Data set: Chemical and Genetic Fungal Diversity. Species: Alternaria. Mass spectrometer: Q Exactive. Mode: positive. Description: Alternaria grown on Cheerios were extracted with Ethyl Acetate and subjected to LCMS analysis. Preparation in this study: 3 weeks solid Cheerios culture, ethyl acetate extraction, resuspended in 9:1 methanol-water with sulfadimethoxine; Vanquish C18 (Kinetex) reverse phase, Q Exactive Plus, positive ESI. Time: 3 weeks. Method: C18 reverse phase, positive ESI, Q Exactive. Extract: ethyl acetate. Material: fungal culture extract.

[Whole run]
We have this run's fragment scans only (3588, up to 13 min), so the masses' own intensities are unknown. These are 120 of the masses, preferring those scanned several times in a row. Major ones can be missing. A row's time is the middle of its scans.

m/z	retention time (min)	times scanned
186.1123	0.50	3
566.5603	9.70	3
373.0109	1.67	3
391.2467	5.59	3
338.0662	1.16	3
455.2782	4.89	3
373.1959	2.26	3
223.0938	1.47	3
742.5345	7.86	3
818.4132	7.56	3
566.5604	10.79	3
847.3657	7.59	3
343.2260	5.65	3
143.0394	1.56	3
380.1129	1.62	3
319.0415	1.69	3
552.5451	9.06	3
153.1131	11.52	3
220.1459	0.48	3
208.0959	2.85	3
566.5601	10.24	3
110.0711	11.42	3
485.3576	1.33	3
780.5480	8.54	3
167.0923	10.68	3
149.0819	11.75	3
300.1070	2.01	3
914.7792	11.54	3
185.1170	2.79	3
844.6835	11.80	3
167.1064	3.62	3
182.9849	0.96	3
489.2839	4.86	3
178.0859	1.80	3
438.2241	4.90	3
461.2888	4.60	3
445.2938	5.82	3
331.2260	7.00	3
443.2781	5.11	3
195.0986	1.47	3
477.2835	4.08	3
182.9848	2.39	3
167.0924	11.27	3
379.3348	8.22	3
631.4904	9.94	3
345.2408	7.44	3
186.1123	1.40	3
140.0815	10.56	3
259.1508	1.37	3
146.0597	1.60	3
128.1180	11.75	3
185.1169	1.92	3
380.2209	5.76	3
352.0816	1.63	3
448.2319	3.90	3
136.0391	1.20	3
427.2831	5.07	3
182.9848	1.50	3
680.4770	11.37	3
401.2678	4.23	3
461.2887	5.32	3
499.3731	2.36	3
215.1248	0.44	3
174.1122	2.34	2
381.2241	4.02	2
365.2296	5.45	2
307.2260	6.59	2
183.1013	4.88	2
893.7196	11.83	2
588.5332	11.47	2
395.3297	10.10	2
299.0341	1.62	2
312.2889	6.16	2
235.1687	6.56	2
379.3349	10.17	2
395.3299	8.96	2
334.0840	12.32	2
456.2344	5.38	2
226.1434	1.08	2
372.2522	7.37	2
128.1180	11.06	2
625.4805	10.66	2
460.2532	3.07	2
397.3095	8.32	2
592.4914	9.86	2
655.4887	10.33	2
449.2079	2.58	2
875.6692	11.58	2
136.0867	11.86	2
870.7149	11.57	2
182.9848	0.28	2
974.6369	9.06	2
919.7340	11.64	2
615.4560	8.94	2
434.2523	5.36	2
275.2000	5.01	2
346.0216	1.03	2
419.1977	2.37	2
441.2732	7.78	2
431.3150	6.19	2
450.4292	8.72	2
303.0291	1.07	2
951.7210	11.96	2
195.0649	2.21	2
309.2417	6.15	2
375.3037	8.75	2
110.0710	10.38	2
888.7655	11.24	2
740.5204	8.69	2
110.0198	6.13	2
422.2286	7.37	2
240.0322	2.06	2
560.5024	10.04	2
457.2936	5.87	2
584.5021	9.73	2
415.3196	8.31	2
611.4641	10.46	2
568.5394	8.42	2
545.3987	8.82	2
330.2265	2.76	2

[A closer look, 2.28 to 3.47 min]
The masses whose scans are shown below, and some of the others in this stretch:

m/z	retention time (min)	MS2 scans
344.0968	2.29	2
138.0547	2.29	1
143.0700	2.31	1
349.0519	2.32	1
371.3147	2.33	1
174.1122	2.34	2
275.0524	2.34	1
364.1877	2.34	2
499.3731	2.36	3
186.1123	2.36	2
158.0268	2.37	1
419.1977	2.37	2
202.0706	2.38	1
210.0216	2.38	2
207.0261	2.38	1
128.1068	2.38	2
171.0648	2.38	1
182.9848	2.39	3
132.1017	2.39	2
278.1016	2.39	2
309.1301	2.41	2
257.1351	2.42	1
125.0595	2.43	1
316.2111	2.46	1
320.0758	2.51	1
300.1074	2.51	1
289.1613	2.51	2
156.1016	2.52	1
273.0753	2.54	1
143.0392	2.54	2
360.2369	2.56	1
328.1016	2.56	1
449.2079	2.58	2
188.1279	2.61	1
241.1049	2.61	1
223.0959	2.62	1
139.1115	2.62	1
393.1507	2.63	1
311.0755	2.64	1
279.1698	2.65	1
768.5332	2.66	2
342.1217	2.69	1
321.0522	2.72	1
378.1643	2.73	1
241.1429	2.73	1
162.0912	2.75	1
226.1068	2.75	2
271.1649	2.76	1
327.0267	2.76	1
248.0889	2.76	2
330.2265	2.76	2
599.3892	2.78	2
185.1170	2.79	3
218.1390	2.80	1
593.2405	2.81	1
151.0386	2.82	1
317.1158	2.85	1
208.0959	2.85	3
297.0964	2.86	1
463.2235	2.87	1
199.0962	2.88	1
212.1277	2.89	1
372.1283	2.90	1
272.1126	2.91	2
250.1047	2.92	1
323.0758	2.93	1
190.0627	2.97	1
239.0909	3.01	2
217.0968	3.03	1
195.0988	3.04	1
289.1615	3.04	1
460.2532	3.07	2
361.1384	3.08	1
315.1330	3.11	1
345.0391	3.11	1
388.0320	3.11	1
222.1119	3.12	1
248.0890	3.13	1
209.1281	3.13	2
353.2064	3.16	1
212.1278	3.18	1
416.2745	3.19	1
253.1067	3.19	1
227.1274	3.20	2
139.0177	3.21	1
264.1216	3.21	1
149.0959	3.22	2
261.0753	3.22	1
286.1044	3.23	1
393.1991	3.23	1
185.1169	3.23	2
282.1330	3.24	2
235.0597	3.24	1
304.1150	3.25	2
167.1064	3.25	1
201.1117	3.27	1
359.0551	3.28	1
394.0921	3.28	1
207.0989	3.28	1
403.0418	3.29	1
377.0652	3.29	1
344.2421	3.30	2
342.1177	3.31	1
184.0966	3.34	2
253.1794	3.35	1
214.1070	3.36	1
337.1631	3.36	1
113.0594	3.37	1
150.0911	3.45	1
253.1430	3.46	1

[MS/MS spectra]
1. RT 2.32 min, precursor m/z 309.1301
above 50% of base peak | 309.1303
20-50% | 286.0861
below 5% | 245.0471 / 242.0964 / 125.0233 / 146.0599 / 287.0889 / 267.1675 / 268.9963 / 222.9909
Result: Composition C14H22NaO6+; not identified further. This scan alone may not settle the call.

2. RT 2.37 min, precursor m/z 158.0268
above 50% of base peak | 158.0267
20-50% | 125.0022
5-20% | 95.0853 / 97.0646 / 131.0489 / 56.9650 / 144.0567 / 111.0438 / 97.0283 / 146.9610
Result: Ion formula probably C6H8NO2S+. This spectrum alone may not be enough to confirm it.

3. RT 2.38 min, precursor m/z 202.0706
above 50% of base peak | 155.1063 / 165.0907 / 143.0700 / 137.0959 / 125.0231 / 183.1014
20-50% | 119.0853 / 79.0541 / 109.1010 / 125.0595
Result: Ion formula probably C8H12NO5+. Some main peaks are unassigned, so the spectrum may be mixed.

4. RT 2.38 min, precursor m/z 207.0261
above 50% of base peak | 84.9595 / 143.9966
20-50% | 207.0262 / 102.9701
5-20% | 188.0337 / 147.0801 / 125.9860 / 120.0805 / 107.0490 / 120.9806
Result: Low-mass fragments fit 107.0490 C7H7O+.

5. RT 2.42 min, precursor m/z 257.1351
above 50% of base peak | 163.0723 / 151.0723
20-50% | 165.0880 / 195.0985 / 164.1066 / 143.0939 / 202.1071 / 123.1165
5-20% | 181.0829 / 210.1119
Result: Low-mass fragments fit 164.1066 C10H14NO+.

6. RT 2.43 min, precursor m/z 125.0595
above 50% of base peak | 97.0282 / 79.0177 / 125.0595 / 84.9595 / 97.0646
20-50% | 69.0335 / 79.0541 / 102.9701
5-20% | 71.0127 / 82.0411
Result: Ion C7H9O2+, likely [M+H]+ of C7H8O2; structure open.
Candidates for C7H8O2 [M+H]+, with the chance of each: Gastrodigenin, OCc1ccc(O)cc1 0.06 | Methylhydroquinone, Cc1cc(O)ccc1O 0.04 | 3-hydroxybenzyl alcohol, OCc1cccc(O)c1 0.04 | other 0.86
Peaks: 69.0335 = C4H5O+ (C3H4O lost) | 71.0127 = C3H3O2+ (C4H6 lost) | 79.0177 = C5H3O+ (C2H6O lost) | 79.0541 = C6H7+ (CH2O2 lost) | 97.0282 = C5H5O2+ (C2H4 lost) | 97.0646 = C6H9O+ (CO lost) | 125.0595 = precursor

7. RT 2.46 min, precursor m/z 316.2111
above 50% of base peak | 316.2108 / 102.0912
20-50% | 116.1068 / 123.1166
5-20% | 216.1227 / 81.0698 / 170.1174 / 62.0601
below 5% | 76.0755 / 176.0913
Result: Tentatively COC(=O)CCC(=O)OCCN1C(C)(C)CC(O)CC1(C)C or a related isomer (C16H29NO5, [M+H]+). Likely class: Fatty Acyls.
Candidates for C16H29NO5 [M+H]+, with the chance of each: COC(=O)CCC(=O)OCCN1C(C)(C)CC(O)CC1(C)C 0.21 | C=C(CC(=O)OC)OOCCN1C(C)(C)CC(O)CC1(C)C 0.06 | COC(=O)CCC(=O)OCCN1C(C)(C)CCC(O)C1(C)C 0.05 | COC(=O)CCC(=O)OC1CC(C)(C)N(CCO)C(C)(C)C1 (in silico) 0.03 | other 0.65
Peaks: 62.0601 = C2H8NO+ | 76.0755 = C3H10NO+ | 81.0698 = C6H9+ | 102.0912 = C5H12NO+ | 116.1068 = C6H14NO+ | 123.1166 = C9H15+ | 170.1174 = C9H16NO2+ | 176.0913 = C7H14NO4+ | 216.1227 = C10H18NO4+ | 316.2108 = precursor

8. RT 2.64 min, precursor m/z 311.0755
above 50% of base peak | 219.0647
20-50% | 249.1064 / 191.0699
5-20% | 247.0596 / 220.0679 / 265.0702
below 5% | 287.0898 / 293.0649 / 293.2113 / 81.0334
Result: Ion C14H15O8+, likely [M+H]+ of C14H14O8; structure open.
Peaks: 191.0699 = C11H11O3+ | 219.0647 = C12H11O4+ (C2H4O4 lost) | 247.0596 = C13H11O5+ (CH2O2 + H2O lost) | 265.0702 = C13H13O6+ (CH2O2 lost) | 293.0649 = C14H13O7+ (H2O lost)

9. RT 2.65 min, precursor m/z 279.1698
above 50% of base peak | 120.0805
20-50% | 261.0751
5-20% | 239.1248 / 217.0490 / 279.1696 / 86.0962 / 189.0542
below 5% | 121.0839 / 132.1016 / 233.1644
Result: Ion C15H23N2O3+, likely [M+H]+ of C15H22N2O3; structure open. Likely class: Carboxylic acids and derivatives.
Peaks: 86.0962 = C5H12N+ | 120.0805 = C8H10N+ | 132.1016 = C6H14NO2+ | 279.1696 = precursor

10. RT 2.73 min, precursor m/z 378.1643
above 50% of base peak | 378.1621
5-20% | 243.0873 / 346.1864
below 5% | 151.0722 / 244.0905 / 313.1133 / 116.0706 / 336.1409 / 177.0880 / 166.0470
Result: Low-mass fragments fit 116.0706 C5H10NO2+.

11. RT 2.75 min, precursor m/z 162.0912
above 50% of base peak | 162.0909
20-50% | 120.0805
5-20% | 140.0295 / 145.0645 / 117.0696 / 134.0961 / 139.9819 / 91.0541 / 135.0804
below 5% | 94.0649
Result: Composition C10H12NO+; not identified further.
Peaks: 91.0541 = C7H7+ (C3H5NO lost) | 94.0649 = C6H8N+ (C4H4O lost) | 117.0696 = C9H9+ (CH3NO lost) | 120.0805 = C8H10N+ (C2H2O lost) | 134.0961 = C9H12N+ (CO lost) | 135.0804 = C9H11O+ (HCN lost) | 145.0645 = C10H9O+ (NH3 lost) | 162.0909 = precursor

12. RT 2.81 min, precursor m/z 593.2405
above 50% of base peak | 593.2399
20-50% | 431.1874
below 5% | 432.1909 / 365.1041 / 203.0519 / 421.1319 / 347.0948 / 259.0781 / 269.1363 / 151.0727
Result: Ion C24H42NaO15+, likely [M+Na]+ of C24H42O15; structure open.
Peaks: 365.1041 = C12H22NaO11+ | 431.1874 = C18H32NaO10+ | 593.2399 = precursor

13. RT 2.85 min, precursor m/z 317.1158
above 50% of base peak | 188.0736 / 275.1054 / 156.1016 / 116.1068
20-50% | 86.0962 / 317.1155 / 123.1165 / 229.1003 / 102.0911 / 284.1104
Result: Ion C13H21N2O5S+, likely [M+H]+ of C13H20N2O5S; structure open.
Peaks: 86.0962 = C5H12N+ | 102.0911 = C5H12NO+ | 116.1068 = C6H14NO+ | 123.1165 = C9H15+ | 156.1016 = C8H14NO2+ | 188.0736 = C8H14NO2S+ | 229.1003 = C10H17N2O2S+ (C3H4O3 lost) | 275.1054 = C11H19N2O4S+ (C2H2O lost) | 317.1155 = precursor

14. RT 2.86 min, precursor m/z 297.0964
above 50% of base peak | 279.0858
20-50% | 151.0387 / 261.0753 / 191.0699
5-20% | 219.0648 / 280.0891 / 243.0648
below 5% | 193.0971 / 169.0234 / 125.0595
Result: Ion C14H17O7+, likely [M+H]+ of C14H16O7; structure open.
Candidates for C14H16O7 [M+H]+, with the chance of each: Cc1cc(O)cc2c1C(=O)CC(O)(CC(O)CC(=O)O)O2 (in silico) 0.10 | CC(=O)Oc1cc(O)c(C)cc1C(=O)CC(O)CC(=O)O 0.09 | other 0.81
Peaks: 151.0387 = C8H7O3+ | 191.0699 = C11H11O3+ | 219.0648 = C12H11O4+ (C2H6O3 lost) | 243.0648 = C14H11O4+ (3 H2O lost) | 261.0753 = C14H13O5+ (2 H2O lost) | 279.0858 = C14H15O6+ (H2O lost)

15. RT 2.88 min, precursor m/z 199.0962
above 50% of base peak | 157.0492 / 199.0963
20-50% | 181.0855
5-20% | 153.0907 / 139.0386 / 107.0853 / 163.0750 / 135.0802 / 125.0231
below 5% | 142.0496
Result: Level 3: related to the [M+H]+ ion of Frequentin, CCCC=CC=CC1CC(O)C(O)C(=O)C1C=O, with -C4H6 (-54.0470 Da). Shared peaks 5, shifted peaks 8. Ion C10H15O4+, neutral C10H14O4. The scaffold is a hypothesis.
Peaks: 107.0853 = C8H11+ (C2H4O4 lost) | 135.0802 = C9H11O+ (CH2O2 + H2O lost) | 139.0386 = C7H7O3+ (C3H8O lost) | 153.0907 = C9H13O2+ (CH2O2 lost) | 157.0492 = C7H9O4+ (C3H6 lost) | 163.0750 = C10H11O2+ (2 H2O lost) | 181.0855 = C10H13O3+ (H2O lost) | 199.0963 = precursor

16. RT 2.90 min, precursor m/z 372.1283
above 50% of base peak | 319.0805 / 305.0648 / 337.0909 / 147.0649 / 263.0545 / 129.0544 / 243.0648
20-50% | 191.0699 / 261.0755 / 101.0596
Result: Ion C16H22NO9+, likely [M+NH4]+ of C16H18O9; structure open.
Peaks: 101.0596 = C5H9O2+ | 129.0544 = C6H9O3+ | 147.0649 = C6H11O4+ | 191.0699 = C11H11O3+ | 243.0648 = C14H11O4+ | 261.0755 = C14H13O5+ | 263.0545 = C13H11O6+ | 305.0648 = C15H13O7+ | 319.0805 = C16H15O7+ (2 H2O + NH3 lost) | 337.0909 = C16H17O8+ (H2O + NH3 lost)

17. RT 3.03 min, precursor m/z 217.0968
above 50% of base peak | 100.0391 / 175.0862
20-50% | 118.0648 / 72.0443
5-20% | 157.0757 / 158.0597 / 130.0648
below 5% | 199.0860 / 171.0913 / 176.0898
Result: Composition C12H13N2O2+; not identified further. Likely class: Indoles and derivatives.
Peaks: 72.0443 = C3H6NO+ | 100.0391 = C4H6NO2+ | 118.0648 = C8H8N+ (C4H5NO2 lost) | 130.0648 = C9H8N+ (C3H5NO2 lost) | 157.0757 = C10H9N2+ (C2H4O2 lost) | 158.0597 = C10H8NO+ (C2H5NO lost) | 171.0913 = C11H11N2+ (CH2O2 lost) | 175.0862 = C10H11N2O+ (C2H2O lost) | 199.0860 = C12H11N2O+ (H2O lost)

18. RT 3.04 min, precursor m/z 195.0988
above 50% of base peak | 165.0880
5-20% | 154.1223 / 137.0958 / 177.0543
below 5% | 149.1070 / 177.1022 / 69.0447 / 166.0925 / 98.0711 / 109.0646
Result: Composition C7H11N6O+; not identified further. May be an in-source fragment.
Peaks: 165.0880 = C6H9N6+ (CH2O lost)

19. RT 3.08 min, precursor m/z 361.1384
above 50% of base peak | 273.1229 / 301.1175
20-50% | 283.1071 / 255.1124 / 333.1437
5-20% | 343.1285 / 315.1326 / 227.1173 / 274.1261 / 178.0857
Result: Ion C18H21N2O6+, likely [M+H]+ of C18H20N2O6; structure open.
Candidates for C18H20N2O6 [M+H]+, with the chance of each: CC1=C(CCC(=O)O)C(=Cc2[nH]c(C=O)c(C)c2CCC(=O)O)NC1=O (in silico) 0.09 | Cc1c(-c2[nH]c(C=O)c(CCC(=O)O)c2C)[nH]c(C=O)c1CCC(=O)O (in silico) 0.03 | Cc1c(C=O)[nH]c(-c2[nH]c(C=O)c(C)c2CCC(=O)O)c1CCC(=O)O (in silico) 0.03 | other 0.85
Peaks: 178.0857 = C10H12NO2+ | 227.1173 = C14H15N2O+ | 255.1124 = C15H15N2O2+ | 273.1229 = C15H17N2O3+ (C3H4O3 lost) | 283.1071 = C16H15N2O3+ (C2H6O3 lost) | 301.1175 = C16H17N2O4+ (C2H4O2 lost) | 315.1326 = C17H19N2O4+ (CH2O2 lost) | 333.1437 = C17H21N2O5+ (CO lost) | 343.1285 = C18H19N2O5+ (H2O lost)

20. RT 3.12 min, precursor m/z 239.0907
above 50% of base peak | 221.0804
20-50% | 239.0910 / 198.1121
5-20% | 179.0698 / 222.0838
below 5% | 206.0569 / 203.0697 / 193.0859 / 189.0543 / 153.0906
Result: Ion C12H15O5+, likely [M+H]+ of C12H14O5; structure open.
Peaks: 179.0698 = C10H11O3+ (C2H4O2 lost) | 221.0804 = C12H13O4+ (H2O lost) | 239.0910 = precursor

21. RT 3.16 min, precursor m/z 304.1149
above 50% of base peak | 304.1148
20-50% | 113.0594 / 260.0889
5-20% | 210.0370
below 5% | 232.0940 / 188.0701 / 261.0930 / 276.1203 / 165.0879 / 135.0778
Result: Ion C14H19NNaO5+, likely [M+Na]+ of C14H19NO5; structure open.
Peaks: 113.0594 = C6H9O2+ | 135.0778 = C7H12NaO+ | 165.0879 = C8H14NaO2+ | 188.0701 = C11H10NO2+ | 210.0370 = C7H9NNaO5+ (C7H10 lost) | 232.0940 = C11H15NNaO3+ (C3H4O2 lost) | 260.0889 = C12H15NNaO4+ (C2H4O lost) | 276.1203 = C13H19NNaO4+ (CO lost) | 304.1148 = precursor

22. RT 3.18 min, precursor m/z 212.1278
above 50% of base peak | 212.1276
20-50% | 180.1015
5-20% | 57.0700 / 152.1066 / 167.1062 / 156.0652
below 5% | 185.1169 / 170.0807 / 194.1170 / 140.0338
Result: Ion C11H18NO3+, likely [M+H]+ of C11H17NO3; structure open.
Peaks: 57.0700 = C4H9+ | 140.0338 = C6H6NO3+ (C5H12 lost) | 152.1066 = C9H14NO+ (C2H4O2 lost) | 156.0652 = C7H10NO3+ (C4H8 lost) | 167.1062 = C10H15O2+ (CH3NO lost) | 170.0807 = C8H12NO3+ (C3H6 lost) | 180.1015 = C10H14NO2+ (CH4O lost) | 185.1169 = C10H17O3+ (HCN lost) | 194.1170 = C11H16NO2+ (H2O lost) | 212.1276 = precursor

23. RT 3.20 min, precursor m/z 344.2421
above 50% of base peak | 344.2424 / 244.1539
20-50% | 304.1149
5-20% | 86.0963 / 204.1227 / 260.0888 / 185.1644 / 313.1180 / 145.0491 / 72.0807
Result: Ion C18H34NO5+, likely [M+H]+ of C18H33NO5; structure open. Likely class: Fatty Acyls. This scan alone may not settle the call.
Candidates for C18H33NO5 [M+H]+, with the chance of each: CCCOC(=O)CCC(=O)OC1CC(C)(C)N(CCO)C(C)(C)C1 (in silico) 0.06 | CC(C)OC(=O)CCC(=O)OC1CC(C)(C)N(CCO)C(C)(C)C1 (in silico) 0.04 | other 0.90
Peaks: 72.0807 = C4H10N+ | 86.0963 = C5H12N+ | 145.0491 = C6H9O4+ | 204.1227 = C9H18NO4+ | 244.1539 = C12H22NO4+ | 344.2424 = precursor

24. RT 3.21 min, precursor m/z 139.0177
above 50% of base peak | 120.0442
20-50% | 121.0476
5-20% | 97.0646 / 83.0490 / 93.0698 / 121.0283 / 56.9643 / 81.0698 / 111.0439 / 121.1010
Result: Unknown.

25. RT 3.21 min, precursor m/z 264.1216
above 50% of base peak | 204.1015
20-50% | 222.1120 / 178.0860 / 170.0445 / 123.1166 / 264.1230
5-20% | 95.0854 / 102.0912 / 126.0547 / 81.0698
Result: Ion C14H18NO4+, likely [M+H]+ of C14H17NO4; structure open.
Peaks: 81.0698 = C6H9+ | 95.0854 = C7H11+ | 102.0912 = C5H12NO+ | 123.1166 = C9H15+ | 126.0547 = C6H8NO2+ | 170.0445 = C7H8NO4+ (C7H10 lost) | 178.0860 = C10H12NO2+ (C4H6O2 lost) | 204.1015 = C12H14NO2+ (C2H4O2 lost) | 222.1120 = C12H16NO3+ (C2H2O lost) | 264.1230 = precursor

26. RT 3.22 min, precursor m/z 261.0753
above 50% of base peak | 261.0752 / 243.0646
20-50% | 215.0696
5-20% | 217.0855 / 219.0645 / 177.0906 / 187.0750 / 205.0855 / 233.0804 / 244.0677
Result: Ion C14H13O5+, likely [M+H]+ of C14H12O5; structure open.
Peaks: 177.0906 = C11H13O2+ (C3O3 lost) | 187.0750 = C12H11O2+ (C2H2O3 lost) | 205.0855 = C12H13O3+ (C2O2 lost) | 215.0696 = C13H11O3+ (CH2O2 lost) | 217.0855 = C13H13O3+ (CO2 lost) | 219.0645 = C12H11O4+ (C2H2O lost) | 233.0804 = C13H13O4+ (CO lost) | 243.0646 = C14H11O4+ (H2O lost) | 261.0752 = precursor

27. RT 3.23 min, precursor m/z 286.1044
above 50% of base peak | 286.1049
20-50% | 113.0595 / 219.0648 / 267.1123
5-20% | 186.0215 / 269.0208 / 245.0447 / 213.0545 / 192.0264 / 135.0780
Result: Appears at about the same time as scan 25, and the two masses fit one molecule, C14H17NO4, as [M+H]+ there and [M+Na]+ here. So this ion is probably C14H17NNaO4+.
Peaks: 113.0595 = C6H9O2+ | 135.0780 = C7H12NaO+ | 192.0264 = C7H7NNaO4+ (C7H10 lost) | 213.0545 = C13H9O3+ | 219.0648 = C12H11O4+ (C2H6NNa lost) | 286.1049 = precursor

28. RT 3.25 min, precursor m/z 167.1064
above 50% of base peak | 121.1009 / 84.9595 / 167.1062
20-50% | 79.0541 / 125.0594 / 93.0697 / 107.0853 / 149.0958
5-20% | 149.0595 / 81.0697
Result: Ion C10H15O2+, likely [M+H]+ of C10H14O2; structure open.
Candidates for C10H14O2 [M+H]+, with the chance of each: Perillic acid, C=C(C)C1CC=C(C(=O)O)CC1 0.20 | myrtenic acid, CC1(C)C2CC=C(C(=O)O)C1C2 0.06 | other 0.74
Peaks: 79.0541 = C6H7+ (C4H8O2 lost) | 81.0697 = C6H9+ (C4H6O2 lost) | 93.0697 = C7H9+ (C3H6O2 lost) | 107.0853 = C8H11+ (C2H4O2 lost) | 125.0594 = C7H9O2+ (C3H6 lost) | 149.0958 = C10H13O+ (H2O lost) | 167.1062 = precursor

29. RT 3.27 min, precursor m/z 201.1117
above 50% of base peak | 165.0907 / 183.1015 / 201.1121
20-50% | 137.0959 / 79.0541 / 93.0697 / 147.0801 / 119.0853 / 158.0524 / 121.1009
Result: Composition C10H17O4+; not identified further.
Peaks: 79.0541 = C6H7+ | 93.0697 = C7H9+ | 119.0853 = C9H11+ | 137.0959 = C9H13O+ (CH2O2 + H2O lost) | 147.0801 = C10H11O+ (3 H2O lost) | 165.0907 = C10H13O2+ (2 H2O lost) | 183.1015 = C10H15O3+ (H2O lost) | 201.1121 = precursor

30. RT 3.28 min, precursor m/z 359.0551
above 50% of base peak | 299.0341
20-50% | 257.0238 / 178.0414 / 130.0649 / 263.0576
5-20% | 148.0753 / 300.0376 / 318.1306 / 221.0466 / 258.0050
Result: Ion C15H17Cl2N2O4+, likely [M+H]+ of C15H16Cl2N2O4; structure open.
Peaks: 130.0649 = C9H8N+ | 148.0753 = C9H10NO+ | 178.0414 = C10H9ClN+ | 221.0466 = C11H10ClN2O+ | 257.0238 = C11H11Cl2N2O+ | 263.0576 = C13H12ClN2O2+ (C2H5ClO2 lost) | 299.0341 = C13H13Cl2N2O2+ (C2H4O2 lost)

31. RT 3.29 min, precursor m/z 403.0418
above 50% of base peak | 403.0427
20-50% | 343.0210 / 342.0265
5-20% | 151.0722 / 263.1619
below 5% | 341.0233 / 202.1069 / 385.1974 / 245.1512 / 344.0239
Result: Neutral losses: C2H4O2 to 343.0210.

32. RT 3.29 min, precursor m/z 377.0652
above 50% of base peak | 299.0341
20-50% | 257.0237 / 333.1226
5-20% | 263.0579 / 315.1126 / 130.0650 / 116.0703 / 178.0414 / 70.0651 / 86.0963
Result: Ion formula probably C15H19Cl2N2O5+. This ion alone may not settle the call.
Peaks: 70.0651 = C4H8N+ | 86.0963 = C5H12N+ | 116.0703 = C5H10NO2+ | 130.0650 = C9H8N+ | 178.0414 = C10H9ClN+ | 257.0237 = C11H11Cl2N2O+ | 263.0579 = C13H12ClN2O2+ | 299.0341 = C13H13Cl2N2O2+ (C2H6O3 lost)

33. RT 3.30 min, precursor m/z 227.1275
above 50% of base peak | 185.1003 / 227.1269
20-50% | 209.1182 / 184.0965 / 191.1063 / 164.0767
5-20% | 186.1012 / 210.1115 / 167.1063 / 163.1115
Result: Neutral losses: H2O to 209.1182, 2 H2O to 191.1063, C2H4O2 to 167.1063, CH2O2 + H2O to 163.1115. Low-mass fragments fit 163.1115 C11H15O+.

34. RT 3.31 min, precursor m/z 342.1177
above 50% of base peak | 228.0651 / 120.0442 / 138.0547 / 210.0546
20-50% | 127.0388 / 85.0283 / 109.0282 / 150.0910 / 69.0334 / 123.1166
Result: Ion C15H20NO8+, likely [M+H]+ of C15H19NO8; structure open. Likely class: Benzene and substituted derivatives.
Candidates for C15H19NO8 [M+H]+, with the chance of each: CC(=O)OCC1OC(Nc2ccccc2C(=O)O)C(O)C(O)C1O (in silico) 0.18 | other 0.82
Peaks: 69.0334 = C4H5O+ | 85.0283 = C4H5O2+ | 109.0282 = C6H5O2+ | 120.0442 = C7H6NO+ | 123.1166 = C9H15+ | 127.0388 = C6H7O3+ | 138.0547 = C7H8NO2+ | 150.0910 = C9H12NO+ | 210.0546 = C13H8NO2+ | 228.0651 = C13H10NO3+

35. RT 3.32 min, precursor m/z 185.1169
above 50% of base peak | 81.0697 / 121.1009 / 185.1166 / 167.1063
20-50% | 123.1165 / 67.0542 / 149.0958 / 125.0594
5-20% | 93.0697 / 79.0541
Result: Ion C10H17O3+, likely [M+H]+ of C10H16O3; structure open.
Peaks: 67.0542 = C5H7+ | 79.0541 = C6H7+ | 81.0697 = C6H9+ | 93.0697 = C7H9+ (C3H8O3 lost) | 123.1165 = C9H15+ (CH2O3 lost) | 125.0594 = C7H9O2+ (C3H8O lost) | 149.0958 = C10H13O+ (2 H2O lost) | 167.1063 = C10H15O2+ (H2O lost) | 185.1166 = precursor

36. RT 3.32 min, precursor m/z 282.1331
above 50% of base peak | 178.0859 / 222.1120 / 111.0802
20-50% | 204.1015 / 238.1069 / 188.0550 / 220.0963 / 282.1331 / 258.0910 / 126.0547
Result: Comes out with scan 21, and the two masses fit one molecule, C14H19NO5, as [M+Na]+ there and [M+H]+ here. The ion is then C14H20NO5+.
Peaks: 111.0802 = C7H11O+ | 126.0547 = C6H8NO2+ | 178.0859 = C10H12NO2+ | 188.0550 = C7H10NO5+ (C7H10 lost) | 204.1015 = C12H14NO2+ (C2H6O3 lost) | 220.0963 = C12H14NO3+ (C2H6O2 lost) | 222.1120 = C12H16NO3+ (C2H4O2 lost) | 238.1069 = C12H16NO4+ (C2H4O lost) | 282.1331 = precursor

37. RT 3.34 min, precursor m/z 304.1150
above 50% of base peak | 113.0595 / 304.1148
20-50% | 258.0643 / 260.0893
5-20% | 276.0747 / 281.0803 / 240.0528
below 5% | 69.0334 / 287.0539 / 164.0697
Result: Ion formula probably C14H19NNaO5+. This scan alone may not settle the call.
Peaks: 113.0595 = C6H9O2+ | 260.0893 = C12H15NNaO4+ (C2H4O lost) | 304.1148 = precursor

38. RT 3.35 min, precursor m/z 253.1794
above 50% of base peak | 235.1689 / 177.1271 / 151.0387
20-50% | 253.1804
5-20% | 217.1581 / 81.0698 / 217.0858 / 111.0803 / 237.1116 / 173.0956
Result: Composition C15H25O3+; not identified further.
Peaks: 81.0698 = C6H9+ | 111.0803 = C7H11O+ | 173.0956 = C12H13O+ | 177.1271 = C12H17O+ (C3H8O2 lost) | 217.1581 = C15H21O+ (2 H2O lost) | 235.1689 = C15H23O2+ (H2O lost) | 253.1804 = precursor

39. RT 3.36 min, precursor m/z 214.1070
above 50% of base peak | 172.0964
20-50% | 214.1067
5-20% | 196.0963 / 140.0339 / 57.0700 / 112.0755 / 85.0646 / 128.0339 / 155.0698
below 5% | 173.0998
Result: Composition C10H16NO4+; not identified further. May be an in-source fragment.
Peaks: 57.0700 = C4H9+ | 85.0646 = C5H9O+ | 112.0755 = C6H10NO+ | 128.0339 = C5H6NO3+ (C5H10O lost) | 140.0339 = C6H6NO3+ (C4H10O lost) | 155.0698 = C8H11O3+ (C2H5NO lost) | 172.0964 = C8H14NO3+ (C2H2O lost) | 196.0963 = C10H14NO3+ (H2O lost) | 214.1067 = precursor

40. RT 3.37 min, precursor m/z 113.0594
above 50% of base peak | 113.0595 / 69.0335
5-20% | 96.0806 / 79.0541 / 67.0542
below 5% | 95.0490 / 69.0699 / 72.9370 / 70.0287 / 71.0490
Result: Composition C6H9O2+; not identified further.
Candidates for C6H10O3 [M+H-H2O]+, with the chance of each: (Hydroxyethyl)methacrylate, C=C(C)C(=O)OCCO 0.38 | other 0.62
Peaks: 67.0542 = C5H7+ (CH2O2 lost) | 69.0335 = C4H5O+ (C2H4O lost) | 69.0699 = C5H9+ (CO2 lost) | 71.0490 = C4H7O+ (C2H2O lost) | 95.0490 = C6H7O+ (H2O lost) | 113.0595 = precursor

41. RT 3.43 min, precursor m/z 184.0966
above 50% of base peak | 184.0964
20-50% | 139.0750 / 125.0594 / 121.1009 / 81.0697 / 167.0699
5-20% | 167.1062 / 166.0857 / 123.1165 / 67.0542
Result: Ion C9H14NO3+, likely [M+H]+ of C9H13NO3; structure open.
Candidates for C9H13NO3 [M+H]+, with the chance of each: 3-Aipta, CC(=O)C1=C(O)C(C(C)C)NC1=O 0.20 | other 0.80
Peaks: 67.0542 = C5H7+ | 81.0697 = C6H9+ | 125.0594 = C7H9O2+ (C2H5NO lost) | 139.0750 = C8H11O2+ (CH3NO lost) | 166.0857 = C9H12NO2+ (H2O lost) | 167.0699 = C9H11O3+ (NH3 lost) | 184.0964 = precursor

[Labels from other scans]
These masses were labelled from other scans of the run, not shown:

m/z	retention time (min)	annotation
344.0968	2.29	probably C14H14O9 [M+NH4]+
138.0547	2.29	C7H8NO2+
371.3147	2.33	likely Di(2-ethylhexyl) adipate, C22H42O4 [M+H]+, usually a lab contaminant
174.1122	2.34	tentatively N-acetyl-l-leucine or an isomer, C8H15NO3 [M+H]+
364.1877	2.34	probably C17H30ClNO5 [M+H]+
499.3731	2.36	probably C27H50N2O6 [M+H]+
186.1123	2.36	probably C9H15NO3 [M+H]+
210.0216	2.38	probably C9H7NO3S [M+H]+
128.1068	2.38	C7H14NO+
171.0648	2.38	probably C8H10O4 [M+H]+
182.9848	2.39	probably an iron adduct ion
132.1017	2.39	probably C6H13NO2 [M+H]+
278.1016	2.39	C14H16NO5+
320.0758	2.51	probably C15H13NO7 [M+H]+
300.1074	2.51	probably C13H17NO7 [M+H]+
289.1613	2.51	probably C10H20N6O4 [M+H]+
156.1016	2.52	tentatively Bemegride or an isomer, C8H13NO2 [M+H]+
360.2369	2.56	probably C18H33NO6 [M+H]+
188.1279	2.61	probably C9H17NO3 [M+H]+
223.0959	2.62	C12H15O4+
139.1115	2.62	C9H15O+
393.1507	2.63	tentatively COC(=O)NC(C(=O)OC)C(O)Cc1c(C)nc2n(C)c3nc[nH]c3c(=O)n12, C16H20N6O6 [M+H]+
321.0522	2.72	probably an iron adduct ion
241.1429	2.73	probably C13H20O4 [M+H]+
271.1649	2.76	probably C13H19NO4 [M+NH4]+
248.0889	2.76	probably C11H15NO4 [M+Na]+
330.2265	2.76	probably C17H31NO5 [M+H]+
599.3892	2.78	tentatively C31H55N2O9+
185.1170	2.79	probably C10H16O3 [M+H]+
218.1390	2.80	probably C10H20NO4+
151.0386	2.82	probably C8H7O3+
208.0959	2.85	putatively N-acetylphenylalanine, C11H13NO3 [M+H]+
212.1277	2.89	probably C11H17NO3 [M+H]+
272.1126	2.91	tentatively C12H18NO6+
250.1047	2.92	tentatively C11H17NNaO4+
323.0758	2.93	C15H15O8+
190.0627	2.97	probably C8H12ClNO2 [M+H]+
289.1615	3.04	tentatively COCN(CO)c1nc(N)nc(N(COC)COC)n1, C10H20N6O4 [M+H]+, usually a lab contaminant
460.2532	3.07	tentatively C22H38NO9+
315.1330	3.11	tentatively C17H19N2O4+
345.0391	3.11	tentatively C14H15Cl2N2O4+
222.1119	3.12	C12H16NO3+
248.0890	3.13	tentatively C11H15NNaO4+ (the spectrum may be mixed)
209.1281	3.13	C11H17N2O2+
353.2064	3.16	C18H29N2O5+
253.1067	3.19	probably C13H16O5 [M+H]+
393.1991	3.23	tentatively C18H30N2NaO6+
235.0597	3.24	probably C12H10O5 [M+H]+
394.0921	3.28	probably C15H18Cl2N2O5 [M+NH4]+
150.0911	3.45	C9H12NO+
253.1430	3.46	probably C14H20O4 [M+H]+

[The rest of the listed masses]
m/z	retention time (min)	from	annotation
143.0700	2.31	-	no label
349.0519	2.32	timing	probably [M+Na]+ of the molecule that gives 344.0968 (C14H14O9)
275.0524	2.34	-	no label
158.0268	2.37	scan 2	tentatively C6H8NO2S+
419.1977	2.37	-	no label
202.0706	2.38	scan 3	tentatively C8H12NO5+ (the spectrum may be mixed)
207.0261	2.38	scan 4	no label
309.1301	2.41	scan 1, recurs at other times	probably C14H22NaO6+ (perhaps background, or a peak's tail)
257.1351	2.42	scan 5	no label
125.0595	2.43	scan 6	probably C7H8O2 [M+H]+
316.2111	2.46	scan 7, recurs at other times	tentatively COC(=O)CCC(=O)OCCN1C(C)(C)CC(O)CC1(C)C or an isomer, C16H29NO5 [M+H]+, usually a lab contaminant (perhaps background, or a peak's tail)
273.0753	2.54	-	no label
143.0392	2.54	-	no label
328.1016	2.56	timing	probably [M+NH4]+ of the molecule that gives 311.0755 (C14H14O8)
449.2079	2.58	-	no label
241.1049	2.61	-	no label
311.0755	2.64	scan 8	probably C14H14O8 [M+H]+
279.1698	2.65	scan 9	probably C15H22N2O3 [M+H]+
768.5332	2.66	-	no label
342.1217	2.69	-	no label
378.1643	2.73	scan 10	no label
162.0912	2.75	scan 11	C10H12NO+
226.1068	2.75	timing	probably [M+H]+ of the molecule that gives 248.0889 (C11H15NO4)
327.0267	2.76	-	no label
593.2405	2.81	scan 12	probably C24H42O15 [M+Na]+
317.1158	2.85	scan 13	probably C13H20N2O5S [M+H]+
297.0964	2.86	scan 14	probably C14H16O7 [M+H]+
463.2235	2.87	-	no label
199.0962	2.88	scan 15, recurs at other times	probably C10H14O4 [M+H]+ (perhaps background, or a peak's tail)
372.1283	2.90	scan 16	probably C16H18O9 [M+NH4]+
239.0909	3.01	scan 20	probably C12H14O5 [M+H]+
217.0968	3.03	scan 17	C12H13N2O2+
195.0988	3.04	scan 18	probably C7H11N6O+
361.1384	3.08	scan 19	probably C18H20N2O6 [M+H]+
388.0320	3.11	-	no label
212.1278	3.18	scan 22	probably C11H17NO3 [M+H]+
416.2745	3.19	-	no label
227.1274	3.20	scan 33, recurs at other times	no label (perhaps background, or a peak's tail)
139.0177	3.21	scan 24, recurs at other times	no label (perhaps background, or a peak's tail)
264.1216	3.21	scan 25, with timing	probably [M+H-H2O]+ of the molecule that gives 282.1330 (C14H19NO5)
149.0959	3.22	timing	probably [M+H-2H2O]+ of the molecule that gives 185.1169 (C10H16O3)
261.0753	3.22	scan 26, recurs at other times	probably C14H12O5 [M+H]+ (perhaps background, or a peak's tail)
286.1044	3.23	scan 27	probably C14H17NNaO4+
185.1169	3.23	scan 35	probably C10H16O3 [M+H]+
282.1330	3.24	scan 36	probably C14H19NO5 [M+H]+
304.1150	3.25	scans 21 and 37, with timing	probably [M+Na]+ of the molecule that gives 282.1330 (C14H19NO5)
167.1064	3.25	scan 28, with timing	probably [M+H-H2O]+ of the molecule that gives 185.1169 (C10H16O3)
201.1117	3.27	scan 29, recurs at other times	C10H17O4+ (perhaps background, or a peak's tail)
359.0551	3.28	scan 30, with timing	probably [M+H-H2O]+ of the molecule that gives 394.0921 (C15H18Cl2N2O5)
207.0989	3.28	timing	probably [M+Na]+ of the molecule that gives 185.1169 (C10H16O3)
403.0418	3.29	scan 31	no label
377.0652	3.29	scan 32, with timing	probably [M+H]+ of the molecule that gives 394.0921 (C15H18Cl2N2O5)
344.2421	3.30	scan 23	probably C18H33NO5 [M+H]+
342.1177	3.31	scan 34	probably C15H19NO8 [M+H]+
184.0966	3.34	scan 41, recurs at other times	probably C9H13NO3 [M+H]+ (perhaps background, or a peak's tail)
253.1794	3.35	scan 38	C15H25O3+
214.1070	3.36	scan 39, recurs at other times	C10H16NO4+ (perhaps background, or a peak's tail)
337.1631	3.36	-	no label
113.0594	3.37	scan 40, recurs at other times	C6H9O2+ (perhaps background, or a peak's tail)

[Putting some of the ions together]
- At 2.29 min, 2 masses probably come from one molecule, C14H14O9: 344.0968 [M+NH4]+ and 349.0519 [M+Na]+.
- At 2.64 min, 2 masses probably come from one molecule, C14H14O8: 311.0755 [M+H]+ and 328.1016 [M+NH4]+.
- At 2.76 min, 2 masses probably come from one molecule, C11H15NO4: 248.0889 [M+Na]+ and 226.1068 [M+H]+.
- At 3.23 min, 4 masses probably come from one molecule, C10H16O3: 185.1169 [M+H]+, 207.0989 [M+Na]+, 167.1064 [M+H-H2O]+ and 149.0959 [M+H-2H2O]+.
- At 3.24 min, 3 masses probably come from one molecule, C14H19NO5: 282.1330 [M+H]+, 304.1150 [M+Na]+ and 264.1216 [M+H-H2O]+.
- At 3.28 min, 3 masses probably come from one molecule, C15H18Cl2N2O5: 394.0921 [M+NH4]+, 377.0652 [M+H]+ and 359.0551 [M+H-H2O]+.